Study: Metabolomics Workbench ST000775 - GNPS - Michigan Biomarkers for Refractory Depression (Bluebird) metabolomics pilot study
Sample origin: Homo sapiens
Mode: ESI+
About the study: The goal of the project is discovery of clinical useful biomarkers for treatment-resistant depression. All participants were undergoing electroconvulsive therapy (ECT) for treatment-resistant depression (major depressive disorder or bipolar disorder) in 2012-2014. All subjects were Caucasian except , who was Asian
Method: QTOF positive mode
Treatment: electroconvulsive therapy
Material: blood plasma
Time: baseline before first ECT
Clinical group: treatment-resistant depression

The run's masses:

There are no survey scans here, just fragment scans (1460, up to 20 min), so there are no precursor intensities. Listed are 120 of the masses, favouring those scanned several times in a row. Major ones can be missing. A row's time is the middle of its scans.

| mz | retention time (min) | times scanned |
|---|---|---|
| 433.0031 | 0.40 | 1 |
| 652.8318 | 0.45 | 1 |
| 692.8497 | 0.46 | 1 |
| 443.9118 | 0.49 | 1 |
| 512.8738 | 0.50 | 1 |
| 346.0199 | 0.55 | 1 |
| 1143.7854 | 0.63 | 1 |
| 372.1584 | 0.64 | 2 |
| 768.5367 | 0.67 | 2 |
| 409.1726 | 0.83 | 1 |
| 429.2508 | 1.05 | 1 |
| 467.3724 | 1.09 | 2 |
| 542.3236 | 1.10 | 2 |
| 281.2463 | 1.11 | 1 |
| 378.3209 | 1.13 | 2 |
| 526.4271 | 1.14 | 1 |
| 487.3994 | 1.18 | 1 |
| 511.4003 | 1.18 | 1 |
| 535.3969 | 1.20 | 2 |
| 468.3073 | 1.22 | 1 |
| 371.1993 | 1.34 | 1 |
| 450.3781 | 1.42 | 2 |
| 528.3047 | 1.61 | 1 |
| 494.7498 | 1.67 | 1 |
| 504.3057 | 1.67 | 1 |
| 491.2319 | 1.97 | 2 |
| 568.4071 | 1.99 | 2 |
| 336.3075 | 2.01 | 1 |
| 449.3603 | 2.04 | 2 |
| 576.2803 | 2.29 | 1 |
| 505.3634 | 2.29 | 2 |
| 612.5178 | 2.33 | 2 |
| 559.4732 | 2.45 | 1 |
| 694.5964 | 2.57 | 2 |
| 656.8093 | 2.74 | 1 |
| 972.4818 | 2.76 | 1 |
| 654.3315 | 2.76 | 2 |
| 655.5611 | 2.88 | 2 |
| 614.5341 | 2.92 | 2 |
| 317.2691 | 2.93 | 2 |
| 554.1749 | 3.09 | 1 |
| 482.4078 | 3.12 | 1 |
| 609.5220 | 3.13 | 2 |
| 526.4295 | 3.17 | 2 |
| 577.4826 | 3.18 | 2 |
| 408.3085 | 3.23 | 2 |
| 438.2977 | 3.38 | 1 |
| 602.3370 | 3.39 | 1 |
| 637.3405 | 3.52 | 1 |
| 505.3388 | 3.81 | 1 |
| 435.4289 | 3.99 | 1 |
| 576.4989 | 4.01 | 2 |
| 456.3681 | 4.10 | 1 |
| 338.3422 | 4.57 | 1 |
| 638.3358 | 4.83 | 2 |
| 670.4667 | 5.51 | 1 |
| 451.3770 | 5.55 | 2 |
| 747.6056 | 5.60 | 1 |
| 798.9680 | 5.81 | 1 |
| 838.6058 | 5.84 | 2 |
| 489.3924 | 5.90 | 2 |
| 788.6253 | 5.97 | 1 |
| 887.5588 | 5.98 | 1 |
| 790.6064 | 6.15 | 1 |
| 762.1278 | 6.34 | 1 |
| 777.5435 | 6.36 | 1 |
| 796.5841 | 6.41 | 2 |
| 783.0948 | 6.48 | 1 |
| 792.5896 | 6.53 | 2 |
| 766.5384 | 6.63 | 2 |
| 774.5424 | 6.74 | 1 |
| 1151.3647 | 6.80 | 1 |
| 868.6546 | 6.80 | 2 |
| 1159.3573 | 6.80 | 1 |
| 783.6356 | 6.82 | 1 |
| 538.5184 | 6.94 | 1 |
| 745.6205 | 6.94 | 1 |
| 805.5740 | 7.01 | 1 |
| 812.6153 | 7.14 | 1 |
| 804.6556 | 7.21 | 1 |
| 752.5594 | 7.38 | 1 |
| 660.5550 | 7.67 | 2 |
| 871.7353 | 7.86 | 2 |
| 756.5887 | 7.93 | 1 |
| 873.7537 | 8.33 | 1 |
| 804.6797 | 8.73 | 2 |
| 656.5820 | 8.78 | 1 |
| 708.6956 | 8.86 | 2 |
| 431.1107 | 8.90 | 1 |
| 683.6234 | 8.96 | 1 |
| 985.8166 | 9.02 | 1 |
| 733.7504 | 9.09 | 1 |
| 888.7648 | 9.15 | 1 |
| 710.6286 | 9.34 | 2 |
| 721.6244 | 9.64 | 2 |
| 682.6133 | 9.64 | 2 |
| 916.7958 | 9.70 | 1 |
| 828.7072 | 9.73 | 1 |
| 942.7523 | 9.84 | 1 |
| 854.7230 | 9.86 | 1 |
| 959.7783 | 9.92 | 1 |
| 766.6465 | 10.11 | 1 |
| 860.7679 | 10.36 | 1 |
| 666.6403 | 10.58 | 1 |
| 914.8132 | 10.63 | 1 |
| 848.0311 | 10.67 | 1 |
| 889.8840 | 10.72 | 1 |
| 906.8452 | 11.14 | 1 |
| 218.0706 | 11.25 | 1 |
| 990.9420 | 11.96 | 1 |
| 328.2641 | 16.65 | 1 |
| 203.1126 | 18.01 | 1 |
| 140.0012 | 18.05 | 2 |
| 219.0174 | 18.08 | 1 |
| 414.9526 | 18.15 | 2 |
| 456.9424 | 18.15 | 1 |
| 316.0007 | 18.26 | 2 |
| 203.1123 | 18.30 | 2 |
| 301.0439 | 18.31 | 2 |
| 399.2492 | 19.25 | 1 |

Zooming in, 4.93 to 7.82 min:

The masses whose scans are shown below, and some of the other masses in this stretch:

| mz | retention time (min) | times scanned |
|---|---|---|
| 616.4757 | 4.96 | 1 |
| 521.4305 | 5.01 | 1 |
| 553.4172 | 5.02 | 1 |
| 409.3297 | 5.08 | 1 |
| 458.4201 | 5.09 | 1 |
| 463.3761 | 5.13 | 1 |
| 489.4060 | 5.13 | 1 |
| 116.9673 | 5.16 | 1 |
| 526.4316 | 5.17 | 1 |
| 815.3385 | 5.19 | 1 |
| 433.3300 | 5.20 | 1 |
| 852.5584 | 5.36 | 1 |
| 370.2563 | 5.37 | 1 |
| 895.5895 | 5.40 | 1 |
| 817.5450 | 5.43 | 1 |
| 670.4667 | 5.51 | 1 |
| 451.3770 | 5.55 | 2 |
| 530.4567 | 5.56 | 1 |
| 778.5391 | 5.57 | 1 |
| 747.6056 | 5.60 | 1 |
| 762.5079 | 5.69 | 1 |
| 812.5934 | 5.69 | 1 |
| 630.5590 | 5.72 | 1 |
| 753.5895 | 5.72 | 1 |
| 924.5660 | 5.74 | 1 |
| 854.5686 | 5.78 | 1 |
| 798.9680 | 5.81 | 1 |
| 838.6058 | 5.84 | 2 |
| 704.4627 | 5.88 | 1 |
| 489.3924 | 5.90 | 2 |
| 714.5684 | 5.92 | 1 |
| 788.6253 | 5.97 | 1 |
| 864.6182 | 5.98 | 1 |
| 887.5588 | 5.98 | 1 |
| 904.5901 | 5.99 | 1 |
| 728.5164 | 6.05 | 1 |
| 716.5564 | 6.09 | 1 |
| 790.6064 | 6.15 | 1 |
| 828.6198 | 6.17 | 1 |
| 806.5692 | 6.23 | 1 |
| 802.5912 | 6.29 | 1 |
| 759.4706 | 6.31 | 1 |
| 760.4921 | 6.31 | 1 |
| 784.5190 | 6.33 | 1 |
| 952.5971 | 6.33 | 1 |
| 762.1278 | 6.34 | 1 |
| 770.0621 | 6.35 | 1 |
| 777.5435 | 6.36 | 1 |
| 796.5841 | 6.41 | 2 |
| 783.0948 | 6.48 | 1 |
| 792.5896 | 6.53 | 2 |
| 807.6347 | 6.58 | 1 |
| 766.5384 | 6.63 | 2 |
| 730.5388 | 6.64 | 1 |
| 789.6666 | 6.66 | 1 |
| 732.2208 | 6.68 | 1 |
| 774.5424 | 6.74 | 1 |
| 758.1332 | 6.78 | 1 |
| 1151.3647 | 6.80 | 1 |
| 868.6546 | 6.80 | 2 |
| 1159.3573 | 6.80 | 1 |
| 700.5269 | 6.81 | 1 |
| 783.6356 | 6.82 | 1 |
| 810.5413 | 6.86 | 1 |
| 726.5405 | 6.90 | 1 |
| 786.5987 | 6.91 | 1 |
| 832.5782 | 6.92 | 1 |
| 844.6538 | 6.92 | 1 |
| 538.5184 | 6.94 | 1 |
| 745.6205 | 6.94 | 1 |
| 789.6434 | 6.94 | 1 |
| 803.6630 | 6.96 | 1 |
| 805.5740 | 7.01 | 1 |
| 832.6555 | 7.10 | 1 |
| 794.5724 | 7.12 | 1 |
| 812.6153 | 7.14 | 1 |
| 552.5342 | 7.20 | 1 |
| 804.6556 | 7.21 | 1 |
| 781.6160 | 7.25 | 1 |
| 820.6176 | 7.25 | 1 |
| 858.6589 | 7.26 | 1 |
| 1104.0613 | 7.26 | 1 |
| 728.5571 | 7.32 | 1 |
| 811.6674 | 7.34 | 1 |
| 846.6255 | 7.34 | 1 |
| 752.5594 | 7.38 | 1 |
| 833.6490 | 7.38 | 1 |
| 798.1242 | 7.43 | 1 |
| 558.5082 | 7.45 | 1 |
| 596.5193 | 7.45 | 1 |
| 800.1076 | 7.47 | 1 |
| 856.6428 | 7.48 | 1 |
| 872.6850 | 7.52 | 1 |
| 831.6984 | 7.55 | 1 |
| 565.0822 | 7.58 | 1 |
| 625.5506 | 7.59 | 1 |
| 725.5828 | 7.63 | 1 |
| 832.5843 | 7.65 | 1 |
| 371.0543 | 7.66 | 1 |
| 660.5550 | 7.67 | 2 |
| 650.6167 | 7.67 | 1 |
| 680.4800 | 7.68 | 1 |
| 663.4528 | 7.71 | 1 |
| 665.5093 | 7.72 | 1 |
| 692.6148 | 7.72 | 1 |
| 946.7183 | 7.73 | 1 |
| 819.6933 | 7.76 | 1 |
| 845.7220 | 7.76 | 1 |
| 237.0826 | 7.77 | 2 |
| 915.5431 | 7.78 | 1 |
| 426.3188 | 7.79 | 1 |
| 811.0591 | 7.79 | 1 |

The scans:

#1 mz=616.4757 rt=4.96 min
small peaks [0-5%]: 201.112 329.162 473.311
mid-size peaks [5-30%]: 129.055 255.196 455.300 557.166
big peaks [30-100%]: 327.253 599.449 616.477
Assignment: Tentative composition C34H66NO8+.

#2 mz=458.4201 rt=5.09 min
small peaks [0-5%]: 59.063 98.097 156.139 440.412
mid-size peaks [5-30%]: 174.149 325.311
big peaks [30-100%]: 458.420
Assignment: Likely formula C27H55NO4 ([M+H]+, ion C27H56NO4+). (p = 0.94).
Annotated peaks: 458.420 = C27H56NO4+ (precursor); 440.412 = C27H54NO3+ (loss of H2O); 325.311 = C21H41O2+ (loss of C6H15NO2); 174.149 = C9H20NO2+; 156.139 = C9H18NO+; 98.097 = C6H12N+
Candidates for C27H55NO4 [M+H]+, with the chance of each: CCCCCCCCCCCCCCCCCC(=O)OC(C)CN(CC(C)O)CC(C)O (in silico), p=10%; not listed, p=90%

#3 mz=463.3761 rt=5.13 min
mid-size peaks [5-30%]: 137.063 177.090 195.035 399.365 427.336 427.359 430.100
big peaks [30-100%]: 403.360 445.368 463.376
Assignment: Ion formula C27H52NaO4+; adduct and structure open. This ion alone may not settle the call. (p = 0.96).
Annotated peaks: 463.376 = C27H52NaO4+ (precursor); 445.368 = C27H50NaO3+ (loss of H2O); 403.360 = C27H47O2+

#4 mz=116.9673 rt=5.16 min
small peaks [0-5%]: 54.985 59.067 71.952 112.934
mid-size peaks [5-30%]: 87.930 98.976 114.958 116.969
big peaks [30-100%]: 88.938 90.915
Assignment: Reads as inorganic or metal-containing ion. (p = 0.80)

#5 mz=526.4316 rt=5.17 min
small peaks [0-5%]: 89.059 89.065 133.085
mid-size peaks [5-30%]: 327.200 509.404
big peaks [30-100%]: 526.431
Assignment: Likely formula C27H56O8 ([M+NH4]+, ion C27H60NO8+). (p = 0.97).
Annotated peaks: 526.431 = C27H60NO8+ (precursor); 509.404 = C27H57O8+ (loss of NH3); 327.200 = C14H31O8+ (loss of C13H29N)
Candidates for C27H56O8 [M+NH4]+, with the chance of each: CCCCCCCCCCCCCOCCOCCOCCOCCOCCOCCOCCO, p=32%; CC(C)CCCCCCCCCCOCCOCCOCCOCCOCCOCCOCCO, p=8%; not listed, p=60%

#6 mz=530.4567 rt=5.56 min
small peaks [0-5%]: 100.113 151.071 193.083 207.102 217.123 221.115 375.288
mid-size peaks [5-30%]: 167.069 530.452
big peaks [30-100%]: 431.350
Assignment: Ion formula C34H60NO3+; adduct and structure open. (p = 0.97).
Annotated peaks: 530.452 = C34H60NO3+ (precursor); 431.350 = C28H47O3+ (loss of C6H13N)

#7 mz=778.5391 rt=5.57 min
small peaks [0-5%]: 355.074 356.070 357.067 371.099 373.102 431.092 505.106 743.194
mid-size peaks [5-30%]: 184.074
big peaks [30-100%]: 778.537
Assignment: Likely formula C44H76NO8P ([M+H]+, ion C44H77NO8P+). (p = 0.95).
Annotated peaks: 778.537 = C44H77NO8P+ (precursor); 184.074 = C5H15NO4P+

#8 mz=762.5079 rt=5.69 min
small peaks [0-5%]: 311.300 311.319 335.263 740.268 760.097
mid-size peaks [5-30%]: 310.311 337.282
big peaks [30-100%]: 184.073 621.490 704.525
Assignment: Ion formula C43H73NO8P+; adduct and structure open. (p = 0.99). Class: Glycerophospholipids.
Annotated peaks: 621.490 = C41H65O4+ (loss of C2H8NO4P); 310.311 = C20H40NO+; 184.073 = C5H15NO4P+

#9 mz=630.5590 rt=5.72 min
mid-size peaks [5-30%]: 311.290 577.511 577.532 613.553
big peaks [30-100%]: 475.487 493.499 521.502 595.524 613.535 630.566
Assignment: Losses from the precursor: NH3 to 613.535, H2O + NH3 to 595.524. Ranked ion formulas (unconfirmed): C39H72N3O3+ 0.35; C37H77NO4P+ 0.09.

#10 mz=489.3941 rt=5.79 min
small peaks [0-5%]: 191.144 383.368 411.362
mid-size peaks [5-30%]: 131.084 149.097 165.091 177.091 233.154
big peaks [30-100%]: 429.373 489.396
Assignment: Ion formula C31H53O4+; adduct and structure open. (p = 0.98).
Annotated peaks: 489.396 = C31H53O4+ (precursor); 429.373 = C29H49O2+ (loss of C2H4O2); 411.362 = C29H47O+ (loss of C2H6O3); 383.368 = C28H47+ (loss of C3H6O4); 233.154 = C15H21O2+; 191.144 = C13H19O+; 177.091 = C11H13O2+; 165.091 = C10H13O2+; 149.097 = C10H13O+

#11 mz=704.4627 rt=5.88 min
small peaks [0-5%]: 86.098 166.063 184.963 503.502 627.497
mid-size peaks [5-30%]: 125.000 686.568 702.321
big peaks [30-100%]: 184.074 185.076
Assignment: [M+H]+ of PC O-32:8, C40H66NO7P (rule-based lipid annotation).
Annotated peaks: 184.074 = C5H15NO4P+; 125.000 = C2H6O4P+

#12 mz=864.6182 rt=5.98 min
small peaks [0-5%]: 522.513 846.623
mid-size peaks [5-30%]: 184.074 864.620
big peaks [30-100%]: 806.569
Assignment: A weak lead: Hex2Cer 34:1;O2, C46H87NO13, [M+H]+. The selected precursor is its M+2 isotope peak. (p = 0.58)

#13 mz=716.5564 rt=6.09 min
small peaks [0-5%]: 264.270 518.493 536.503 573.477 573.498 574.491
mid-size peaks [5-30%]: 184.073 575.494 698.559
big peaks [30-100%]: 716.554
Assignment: ether phosphatidylcholine; PC O-32:2; C40H78NO7P; [M+H]+.
Annotated peaks: 716.554 = C40H79NO7P+ (precursor); 536.503 = C34H66NO3+ (loss of C6H13O4P); 518.493 = C34H64NO2+ (loss of C6H15O5P); 264.270 = C18H34N+; 184.073 = C5H15NO4P+

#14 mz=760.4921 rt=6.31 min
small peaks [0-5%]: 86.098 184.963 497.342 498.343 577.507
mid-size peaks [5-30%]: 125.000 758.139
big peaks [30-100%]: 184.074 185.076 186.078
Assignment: Level 4: C43H71NO8P+.
Annotated peaks: 184.074 = C5H15NO4P+; 125.000 = C2H6O4P+

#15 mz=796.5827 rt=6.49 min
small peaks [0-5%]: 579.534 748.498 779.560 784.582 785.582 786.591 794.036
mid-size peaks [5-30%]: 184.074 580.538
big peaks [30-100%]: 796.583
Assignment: Tentative composition C45H83NO8P+. (p = 0.65).
Annotated peaks: 796.583 = C45H83NO8P+ (precursor); 779.560 = C45H80O8P+ (loss of NH3); 579.534 = C37H71O4+; 184.074 = C5H15NO4P+

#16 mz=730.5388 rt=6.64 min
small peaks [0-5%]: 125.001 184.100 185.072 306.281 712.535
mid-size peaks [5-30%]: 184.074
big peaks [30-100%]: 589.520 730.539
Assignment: Ion formula C40H77NO8P+; adduct and structure open. (p = 0.99).
Annotated peaks: 730.539 = C40H77NO8P+ (precursor); 589.520 = C38H69O4+ (loss of C2H8NO4P); 184.074 = C5H15NO4P+

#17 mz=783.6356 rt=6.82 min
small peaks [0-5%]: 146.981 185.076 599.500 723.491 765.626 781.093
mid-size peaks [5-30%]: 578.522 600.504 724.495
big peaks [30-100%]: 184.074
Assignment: Likely formula C45H87N2O6P ([M+H]+, ion C45H88N2O6P+). (p = 0.98). Class: Sphingolipids.
Annotated peaks: 765.626 = C45H86N2O5P+ (loss of H2O); 184.074 = C5H15NO4P+

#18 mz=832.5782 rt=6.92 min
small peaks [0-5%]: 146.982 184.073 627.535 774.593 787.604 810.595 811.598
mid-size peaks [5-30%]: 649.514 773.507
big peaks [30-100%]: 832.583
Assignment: Likely formula C46H84NO8P ([M+Na]+, ion C46H84NNaO8P+). (p = 0.79).
Annotated peaks: 832.583 = C46H84NNaO8P+ (precursor); 773.507 = C43H75NaO8P+ (loss of C3H9N); 146.982 = C2H5NaO4P+

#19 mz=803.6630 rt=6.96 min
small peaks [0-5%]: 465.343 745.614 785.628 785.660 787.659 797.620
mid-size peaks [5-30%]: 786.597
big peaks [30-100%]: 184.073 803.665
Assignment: Likely formula C45H91N2O7P ([M+H]+, ion C45H92N2O7P+). (p = 0.74).
Annotated peaks: 803.665 = C45H92N2O7P+ (precursor); 785.660 = C45H90N2O6P+ (loss of H2O); 745.614 = C43H86O7P+ (loss of C2H6N2); 184.073 = C5H15NO4P+

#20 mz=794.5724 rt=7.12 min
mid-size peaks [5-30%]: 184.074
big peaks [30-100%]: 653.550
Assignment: Tentative composition C45H81NO8P+.

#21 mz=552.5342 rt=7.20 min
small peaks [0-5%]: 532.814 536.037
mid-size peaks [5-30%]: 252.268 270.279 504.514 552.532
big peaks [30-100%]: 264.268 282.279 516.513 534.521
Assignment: [M+H]+ of Cer 18:1;O2/17:0, C35H69NO3 (rule-based lipid annotation).
Annotated peaks: 552.532 = C35H70NO3+ (precursor); 516.513 = C35H66NO+ (loss of 2 H2O); 504.514 = C34H66NO+ (loss of CH4O2); 282.279 = C18H36NO+; 270.279 = C17H36NO+; 264.268 = C18H34N+; 252.268 = C17H34N+

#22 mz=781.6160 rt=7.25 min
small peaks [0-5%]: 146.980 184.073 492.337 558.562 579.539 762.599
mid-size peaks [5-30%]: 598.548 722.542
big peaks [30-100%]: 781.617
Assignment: Ion formula C43H87N2NaO6P+; adduct and structure open.

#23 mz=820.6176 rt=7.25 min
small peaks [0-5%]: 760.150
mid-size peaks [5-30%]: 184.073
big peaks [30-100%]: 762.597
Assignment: Probably PC O-40:6, C48H86NO7P, as [M+H]+. (p = 0.81).
Annotated peaks: 762.597 = C46H83O6P+•; 184.073 = C5H15NO4P+

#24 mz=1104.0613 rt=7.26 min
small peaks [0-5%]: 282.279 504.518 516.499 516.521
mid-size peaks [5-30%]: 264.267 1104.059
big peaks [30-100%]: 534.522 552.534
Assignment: Elutes with scan 21, and the two masses fit one molecule, C35H69NO3, as [M+H]+ there and [2M+H]+ here. The ion is then C70H139N2O6+.

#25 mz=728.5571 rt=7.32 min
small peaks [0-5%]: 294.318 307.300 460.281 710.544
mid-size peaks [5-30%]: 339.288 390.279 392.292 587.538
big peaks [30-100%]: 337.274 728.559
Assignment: A weak lead: PE O-36:3, C41H78NO7P, [M+H]+. (p = 0.52).
Annotated peaks: 728.559 = C41H79NO7P+ (precursor); 587.538 = C39H71O3+ (loss of C2H8NO4P); 460.281 = C23H43NO6P+; 392.292 = C20H43NO4P+; 339.288 = C21H39O3+; 337.274 = C21H37O3+; 307.300 = C21H39O+; 294.318 = C20H40N+

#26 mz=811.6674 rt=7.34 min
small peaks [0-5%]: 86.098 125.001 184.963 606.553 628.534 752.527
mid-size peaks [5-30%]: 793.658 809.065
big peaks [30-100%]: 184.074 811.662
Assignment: sphingomyelin; SM 42:3;O2; C47H91N2O6P; [M+H]+.
Annotated peaks: 811.662 = C47H92N2O6P+ (precursor); 793.658 = C47H90N2O5P+ (loss of H2O); 184.074 = C5H15NO4P+; 125.001 = C2H6O4P+

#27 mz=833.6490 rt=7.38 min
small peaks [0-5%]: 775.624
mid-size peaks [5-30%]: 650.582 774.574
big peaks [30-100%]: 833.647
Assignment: Appears at about the same time as scan 26, and the two masses fit one molecule, C47H91N2O6P, as [M+H]+ there and [M+Na]+ here. Probably SM 42:3;O2, C47H91N2O6P, as [M+Na]+. (p = 0.82).
Annotated peaks: 833.647 = C47H91N2NaO6P+ (precursor); 774.574 = C44H82NNaO6P+ (loss of C3H9N)

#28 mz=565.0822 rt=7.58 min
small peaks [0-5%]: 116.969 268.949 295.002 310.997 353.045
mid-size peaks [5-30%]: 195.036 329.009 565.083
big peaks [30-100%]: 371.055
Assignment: Ranked ion formulas (unconfirmed): C16H27N2O16P2+ 0.10.

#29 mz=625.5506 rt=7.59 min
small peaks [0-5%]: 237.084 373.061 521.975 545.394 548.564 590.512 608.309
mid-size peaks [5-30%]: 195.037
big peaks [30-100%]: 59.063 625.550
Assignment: Ion formula C37H73N2O5+; adduct and structure open. This ion alone may not settle the call.

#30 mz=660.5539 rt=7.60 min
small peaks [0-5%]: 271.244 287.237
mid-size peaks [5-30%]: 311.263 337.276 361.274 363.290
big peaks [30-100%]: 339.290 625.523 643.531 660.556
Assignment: Lipid: DG 38:5 (C41H70O5, [M+NH4]+).
Annotated peaks: 660.556 = C41H74NO5+ (precursor); 643.531 = C41H71O5+ (loss of NH3); 625.523 = C41H69O4+ (loss of H2O + NH3); 363.290 = C23H39O3+; 361.274 = C23H37O3+; 339.290 = C21H39O3+; 337.276 = C21H37O3+; 311.263 = C22H33N+•; 287.237 = C20H31O+; 271.244 = C20H31+

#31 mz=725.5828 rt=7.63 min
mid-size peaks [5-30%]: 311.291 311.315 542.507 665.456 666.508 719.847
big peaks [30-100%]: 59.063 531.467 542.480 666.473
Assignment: Ion formula C45H77N2O5+; adduct and structure open. This ion alone may not settle the call.

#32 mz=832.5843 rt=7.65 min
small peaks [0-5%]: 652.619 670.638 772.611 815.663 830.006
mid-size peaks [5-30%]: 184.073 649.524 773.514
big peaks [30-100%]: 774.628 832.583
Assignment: Tentative composition C46H84NNaO8P+. This ion alone may not settle the call.

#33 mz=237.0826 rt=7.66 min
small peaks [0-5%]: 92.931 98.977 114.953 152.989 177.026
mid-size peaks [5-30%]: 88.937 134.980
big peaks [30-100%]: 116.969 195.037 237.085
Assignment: Reads as inorganic or metal-containing ion. (p = 0.93)

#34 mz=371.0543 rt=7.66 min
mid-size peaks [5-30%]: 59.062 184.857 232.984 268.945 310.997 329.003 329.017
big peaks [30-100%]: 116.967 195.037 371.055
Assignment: Reads as metal adduct ion. (p = 0.78)

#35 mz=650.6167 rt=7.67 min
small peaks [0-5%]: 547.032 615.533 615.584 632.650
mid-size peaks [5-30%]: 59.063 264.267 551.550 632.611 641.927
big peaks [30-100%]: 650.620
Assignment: Losses from the precursor: H2O to 632.611, H2O + NH3 to 615.584.

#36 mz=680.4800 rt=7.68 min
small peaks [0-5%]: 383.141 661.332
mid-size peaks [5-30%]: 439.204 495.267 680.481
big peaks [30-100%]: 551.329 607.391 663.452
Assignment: Likely Tris(2,4-di-tert-butylphenyl)phosphate, CC(C)(C)c1ccc(OP(=O)(Oc2ccc(C(C)(C)C)cc2C(C)(C)C)Oc2ccc(C(C)(C)C)cc2C(C)(C)C)c(C(C)(C)C)c1 or a close isomer (C42H63O4P, [M+NH4]+). (p = 0.78).
Annotated peaks: 680.481 = C42H67NO4P+ (precursor); 663.452 = C42H64O4P+ (loss of NH3); 607.391 = C38H56O4P+ (loss of C4H11N); 551.329 = C34H48O4P+ (loss of C8H19N); 495.267 = C30H40O4P+ (loss of C12H27N); 439.204 = C26H32O4P+
Candidates for C42H63O4P [M+NH4]+, with the chance of each: Tris(2,4-di-tert-butylphenyl)phosphate, CC(C)(C)c1ccc(OP(=O)(Oc2ccc(C(C)(C)C)cc2C(C)(C)C)Oc2ccc(C(C)(C)C)cc2C(C)(C)C)c(C(C)(C)C)c1, p=36%; tris(3,5-ditert-butylphenyl) phosphate, CC(C)(C)c1cc(OP(=O)(Oc2cc(C(C)(C)C)cc(C(C)(C)C)c2)Oc2cc(C(C)(C)C)cc(C(C)(C)C)c2)cc(C(C)(C)C)c1, p=4%; not listed, p=60%

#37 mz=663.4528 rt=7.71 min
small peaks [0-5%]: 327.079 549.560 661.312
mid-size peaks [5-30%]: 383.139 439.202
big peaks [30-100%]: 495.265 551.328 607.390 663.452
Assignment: Appears at about the same time as scan 36, and the two masses fit one molecule, C42H63O4P, as [M+NH4]+ there and [M+H]+ here. Level 2: Tris(2,4-di-tert-butylphenyl)phosphate | C42H63O4P | [M+H]+ | CC(C)(C)c1ccc(OP(=O)(Oc2ccc(C(C)(C)C)cc2C(C)(C)C)Oc2ccc(C(C)(C)C)cc2C(C)(C)C)c(C(C)(C)C)c1.
Annotated peaks: 663.452 = C42H64O4P+ (precursor); 607.390 = C38H56O4P+ (loss of C4H8); 551.328 = C34H48O4P+ (loss of C8H16); 495.265 = C30H40O4P+ (loss of C12H24); 439.202 = C26H32O4P+; 383.139 = C22H24O4P+

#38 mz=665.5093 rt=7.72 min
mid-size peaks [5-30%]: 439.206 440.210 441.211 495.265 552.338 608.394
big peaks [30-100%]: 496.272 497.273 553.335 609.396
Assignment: Elutes with scan 30, and together they fit one molecule, C41H70O5, as [M+NH4]+ there and [M+Na]+ here. So this ion is probably C41H70NaO5+.

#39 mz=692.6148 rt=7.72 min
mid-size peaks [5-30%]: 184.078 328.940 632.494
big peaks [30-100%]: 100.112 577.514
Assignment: Tentative composition C43H82NO5+. A better scan would help confirm this.

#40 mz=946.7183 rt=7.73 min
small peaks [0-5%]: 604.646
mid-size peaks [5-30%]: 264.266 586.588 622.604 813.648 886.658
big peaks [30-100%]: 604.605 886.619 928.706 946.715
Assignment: Likely formula C52H99NO13 ([M+H]+, ion C52H100NO13+). (p = 0.89).
Annotated peaks: 946.715 = C52H100NO13+ (precursor); 928.706 = C52H98NO12+ (loss of H2O); 886.658 = C49H92NO12+ (loss of C3H8O); 813.648 = C47H89O10+ (loss of C5H11NO3); 604.605 = C40H78NO2+

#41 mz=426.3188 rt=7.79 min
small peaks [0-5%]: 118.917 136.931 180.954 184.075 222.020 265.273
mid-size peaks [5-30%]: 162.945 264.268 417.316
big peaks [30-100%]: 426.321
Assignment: Losses from the precursor: C6H10O5 to 264.268.

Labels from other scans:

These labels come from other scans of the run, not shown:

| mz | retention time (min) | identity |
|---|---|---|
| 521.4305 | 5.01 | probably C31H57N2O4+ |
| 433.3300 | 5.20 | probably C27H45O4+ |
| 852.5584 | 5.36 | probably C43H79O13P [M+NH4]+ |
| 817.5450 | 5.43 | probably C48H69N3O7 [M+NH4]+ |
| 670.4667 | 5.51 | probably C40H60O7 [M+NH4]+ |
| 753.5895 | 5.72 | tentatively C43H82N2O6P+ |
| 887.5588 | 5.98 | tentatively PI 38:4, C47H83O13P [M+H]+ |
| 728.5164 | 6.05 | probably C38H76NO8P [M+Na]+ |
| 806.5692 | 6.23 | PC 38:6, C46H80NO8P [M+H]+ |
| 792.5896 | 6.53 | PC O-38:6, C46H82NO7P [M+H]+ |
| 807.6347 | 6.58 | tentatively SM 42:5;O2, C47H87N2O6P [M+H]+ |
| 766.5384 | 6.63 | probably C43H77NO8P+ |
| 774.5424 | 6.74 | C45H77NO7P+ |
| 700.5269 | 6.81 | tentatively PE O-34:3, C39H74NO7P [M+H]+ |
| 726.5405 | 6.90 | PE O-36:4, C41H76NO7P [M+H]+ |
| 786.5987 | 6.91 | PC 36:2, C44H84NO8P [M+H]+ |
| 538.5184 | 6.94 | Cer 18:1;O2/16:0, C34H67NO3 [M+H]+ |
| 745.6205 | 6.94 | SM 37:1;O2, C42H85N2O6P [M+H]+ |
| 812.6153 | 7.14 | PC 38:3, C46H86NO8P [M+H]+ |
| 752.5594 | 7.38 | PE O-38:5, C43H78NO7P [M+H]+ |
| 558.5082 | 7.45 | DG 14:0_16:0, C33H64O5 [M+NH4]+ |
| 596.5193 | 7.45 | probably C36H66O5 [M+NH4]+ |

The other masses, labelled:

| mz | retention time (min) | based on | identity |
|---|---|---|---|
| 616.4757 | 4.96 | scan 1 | tentatively C34H66NO8+ |
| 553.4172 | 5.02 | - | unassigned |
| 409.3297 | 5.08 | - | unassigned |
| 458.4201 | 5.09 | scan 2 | probably C27H55NO4 [M+H]+ |
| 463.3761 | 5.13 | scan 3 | probably C27H52NaO4+ |
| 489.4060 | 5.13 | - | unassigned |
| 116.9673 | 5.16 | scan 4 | probably an inorganic or metal-containing ion |
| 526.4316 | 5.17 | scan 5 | probably C27H56O8 [M+NH4]+ |
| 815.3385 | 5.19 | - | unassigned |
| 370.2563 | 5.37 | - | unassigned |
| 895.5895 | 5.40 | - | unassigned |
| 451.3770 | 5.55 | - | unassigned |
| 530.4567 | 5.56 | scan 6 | C34H60NO3+ |
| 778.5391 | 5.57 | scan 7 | probably C44H76NO8P [M+H]+ |
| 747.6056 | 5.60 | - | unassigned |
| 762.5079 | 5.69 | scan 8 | C43H73NO8P+ |
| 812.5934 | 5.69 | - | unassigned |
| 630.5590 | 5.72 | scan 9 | unassigned |
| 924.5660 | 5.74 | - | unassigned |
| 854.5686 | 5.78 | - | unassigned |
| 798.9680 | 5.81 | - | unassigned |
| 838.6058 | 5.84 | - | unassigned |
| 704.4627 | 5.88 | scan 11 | PC O-32:8, C40H66NO7P [M+H]+ |
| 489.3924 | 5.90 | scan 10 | C31H53O4+ |
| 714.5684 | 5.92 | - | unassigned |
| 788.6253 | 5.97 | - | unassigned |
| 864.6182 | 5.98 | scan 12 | perhaps an isotope peak of C46H88NO13+ |
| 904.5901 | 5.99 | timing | probably [M+NH4]+ of the molecule that gives 887.5588 (tentatively PI 38:4) |
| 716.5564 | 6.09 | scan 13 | PC O-32:2, C40H78NO7P [M+H]+ |
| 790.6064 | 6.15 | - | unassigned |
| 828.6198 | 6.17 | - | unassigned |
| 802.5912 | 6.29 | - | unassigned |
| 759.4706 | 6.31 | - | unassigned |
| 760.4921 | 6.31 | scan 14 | C43H71NO8P+ |
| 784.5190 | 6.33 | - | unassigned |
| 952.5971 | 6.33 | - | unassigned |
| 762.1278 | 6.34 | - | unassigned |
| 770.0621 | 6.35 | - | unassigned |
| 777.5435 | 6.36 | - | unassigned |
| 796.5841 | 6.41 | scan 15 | tentatively C45H83NO8P+ |
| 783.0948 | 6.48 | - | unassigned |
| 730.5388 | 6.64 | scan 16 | C40H77NO8P+ |
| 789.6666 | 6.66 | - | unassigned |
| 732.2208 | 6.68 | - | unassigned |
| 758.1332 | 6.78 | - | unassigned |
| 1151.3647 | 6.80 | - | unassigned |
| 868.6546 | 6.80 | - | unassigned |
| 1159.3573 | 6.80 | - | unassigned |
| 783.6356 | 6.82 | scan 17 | probably C45H87N2O6P [M+H]+ |
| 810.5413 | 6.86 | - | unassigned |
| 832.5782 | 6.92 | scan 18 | probably C46H84NO8P [M+Na]+ |
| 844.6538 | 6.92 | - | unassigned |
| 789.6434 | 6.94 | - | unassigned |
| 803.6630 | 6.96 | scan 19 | probably C45H91N2O7P [M+H]+ |
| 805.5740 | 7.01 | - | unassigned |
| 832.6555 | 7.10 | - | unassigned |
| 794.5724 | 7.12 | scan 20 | tentatively C45H81NO8P+ |
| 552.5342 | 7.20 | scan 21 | Cer 18:1;O2/17:0, C35H69NO3 [M+H]+ |
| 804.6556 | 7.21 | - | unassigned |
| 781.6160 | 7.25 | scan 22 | probably C43H87N2NaO6P+ |
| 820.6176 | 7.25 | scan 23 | likely PC O-40:6, C48H86NO7P [M+H]+ |
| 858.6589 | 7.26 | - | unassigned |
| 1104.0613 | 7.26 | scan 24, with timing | probably [2M+H]+ of the molecule that gives 552.5342 (Cer 18:1;O2/17:0) |
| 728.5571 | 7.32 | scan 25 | tentatively PE O-36:3, C41H78NO7P [M+H]+ |
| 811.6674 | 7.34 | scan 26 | SM 42:3;O2, C47H91N2O6P [M+H]+ |
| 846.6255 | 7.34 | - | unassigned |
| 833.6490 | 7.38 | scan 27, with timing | probably [M+Na]+ of the molecule that gives 811.6674 (SM 42:3;O2) |
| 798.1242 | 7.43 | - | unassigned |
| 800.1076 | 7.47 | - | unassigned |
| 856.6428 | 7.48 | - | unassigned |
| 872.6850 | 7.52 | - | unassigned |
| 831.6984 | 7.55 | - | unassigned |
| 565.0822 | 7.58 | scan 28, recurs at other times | unassigned (perhaps background, or a peak's tail) |
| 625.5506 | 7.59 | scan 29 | probably C37H73N2O5+ |
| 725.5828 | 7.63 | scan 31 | probably C45H77N2O5+ |
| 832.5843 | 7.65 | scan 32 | tentatively C46H84NNaO8P+ |
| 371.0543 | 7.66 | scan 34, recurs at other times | probably a metal adduct ion (perhaps background, or a peak's tail) |
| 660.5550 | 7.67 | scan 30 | DG 38:5, C41H70O5 [M+NH4]+ |
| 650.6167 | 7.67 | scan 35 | unassigned |
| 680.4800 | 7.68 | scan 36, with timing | probably [M+NH4]+ of the molecule that gives 663.4528 (putatively Tris(2,4-di-tert-butylphenyl)phosphate), usually a lab contaminant |
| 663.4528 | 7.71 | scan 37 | putatively Tris(2,4-di-tert-butylphenyl)phosphate, C42H63O4P [M+H]+, usually a lab contaminant |
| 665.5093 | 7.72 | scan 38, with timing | probably [M+Na]+ of the molecule that gives 660.5550 (DG 38:5) |
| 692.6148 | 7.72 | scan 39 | tentatively C43H82NO5+ |
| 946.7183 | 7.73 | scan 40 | probably C52H99NO13 [M+H]+ |
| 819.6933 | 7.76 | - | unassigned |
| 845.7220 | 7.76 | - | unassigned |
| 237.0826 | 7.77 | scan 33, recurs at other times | probably an inorganic or metal-containing ion (perhaps background, or a peak's tail) |
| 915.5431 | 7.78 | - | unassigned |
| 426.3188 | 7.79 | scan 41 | unassigned |
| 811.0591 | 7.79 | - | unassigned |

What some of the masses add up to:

- At 5.98 min, 2 masses probably come from one molecule, tentatively PI 38:4 (C47H83O13P): 887.5588 [M+H]+ and 904.5901 [M+NH4]+.
- At 7.20 min, 2 masses probably come from one molecule, Cer 18:1;O2/17:0 (C35H69NO3): 552.5342 [M+H]+ and 1104.0613 [2M+H]+.
- At 7.34 min, 2 masses probably come from one molecule, SM 42:3;O2 (C47H91N2O6P): 811.6674 [M+H]+ and 833.6490 [M+Na]+.
- At 7.67 min, 2 masses probably come from one molecule, DG 38:5 (C41H70O5): 660.5550 [M+NH4]+ and 665.5093 [M+Na]+.
- At 7.71 min, 2 masses probably come from one molecule, putatively Tris(2,4-di-tert-butylphenyl)phosphate (C42H63O4P), usually a lab contaminant: 663.4528 [M+H]+ and 680.4800 [M+NH4]+.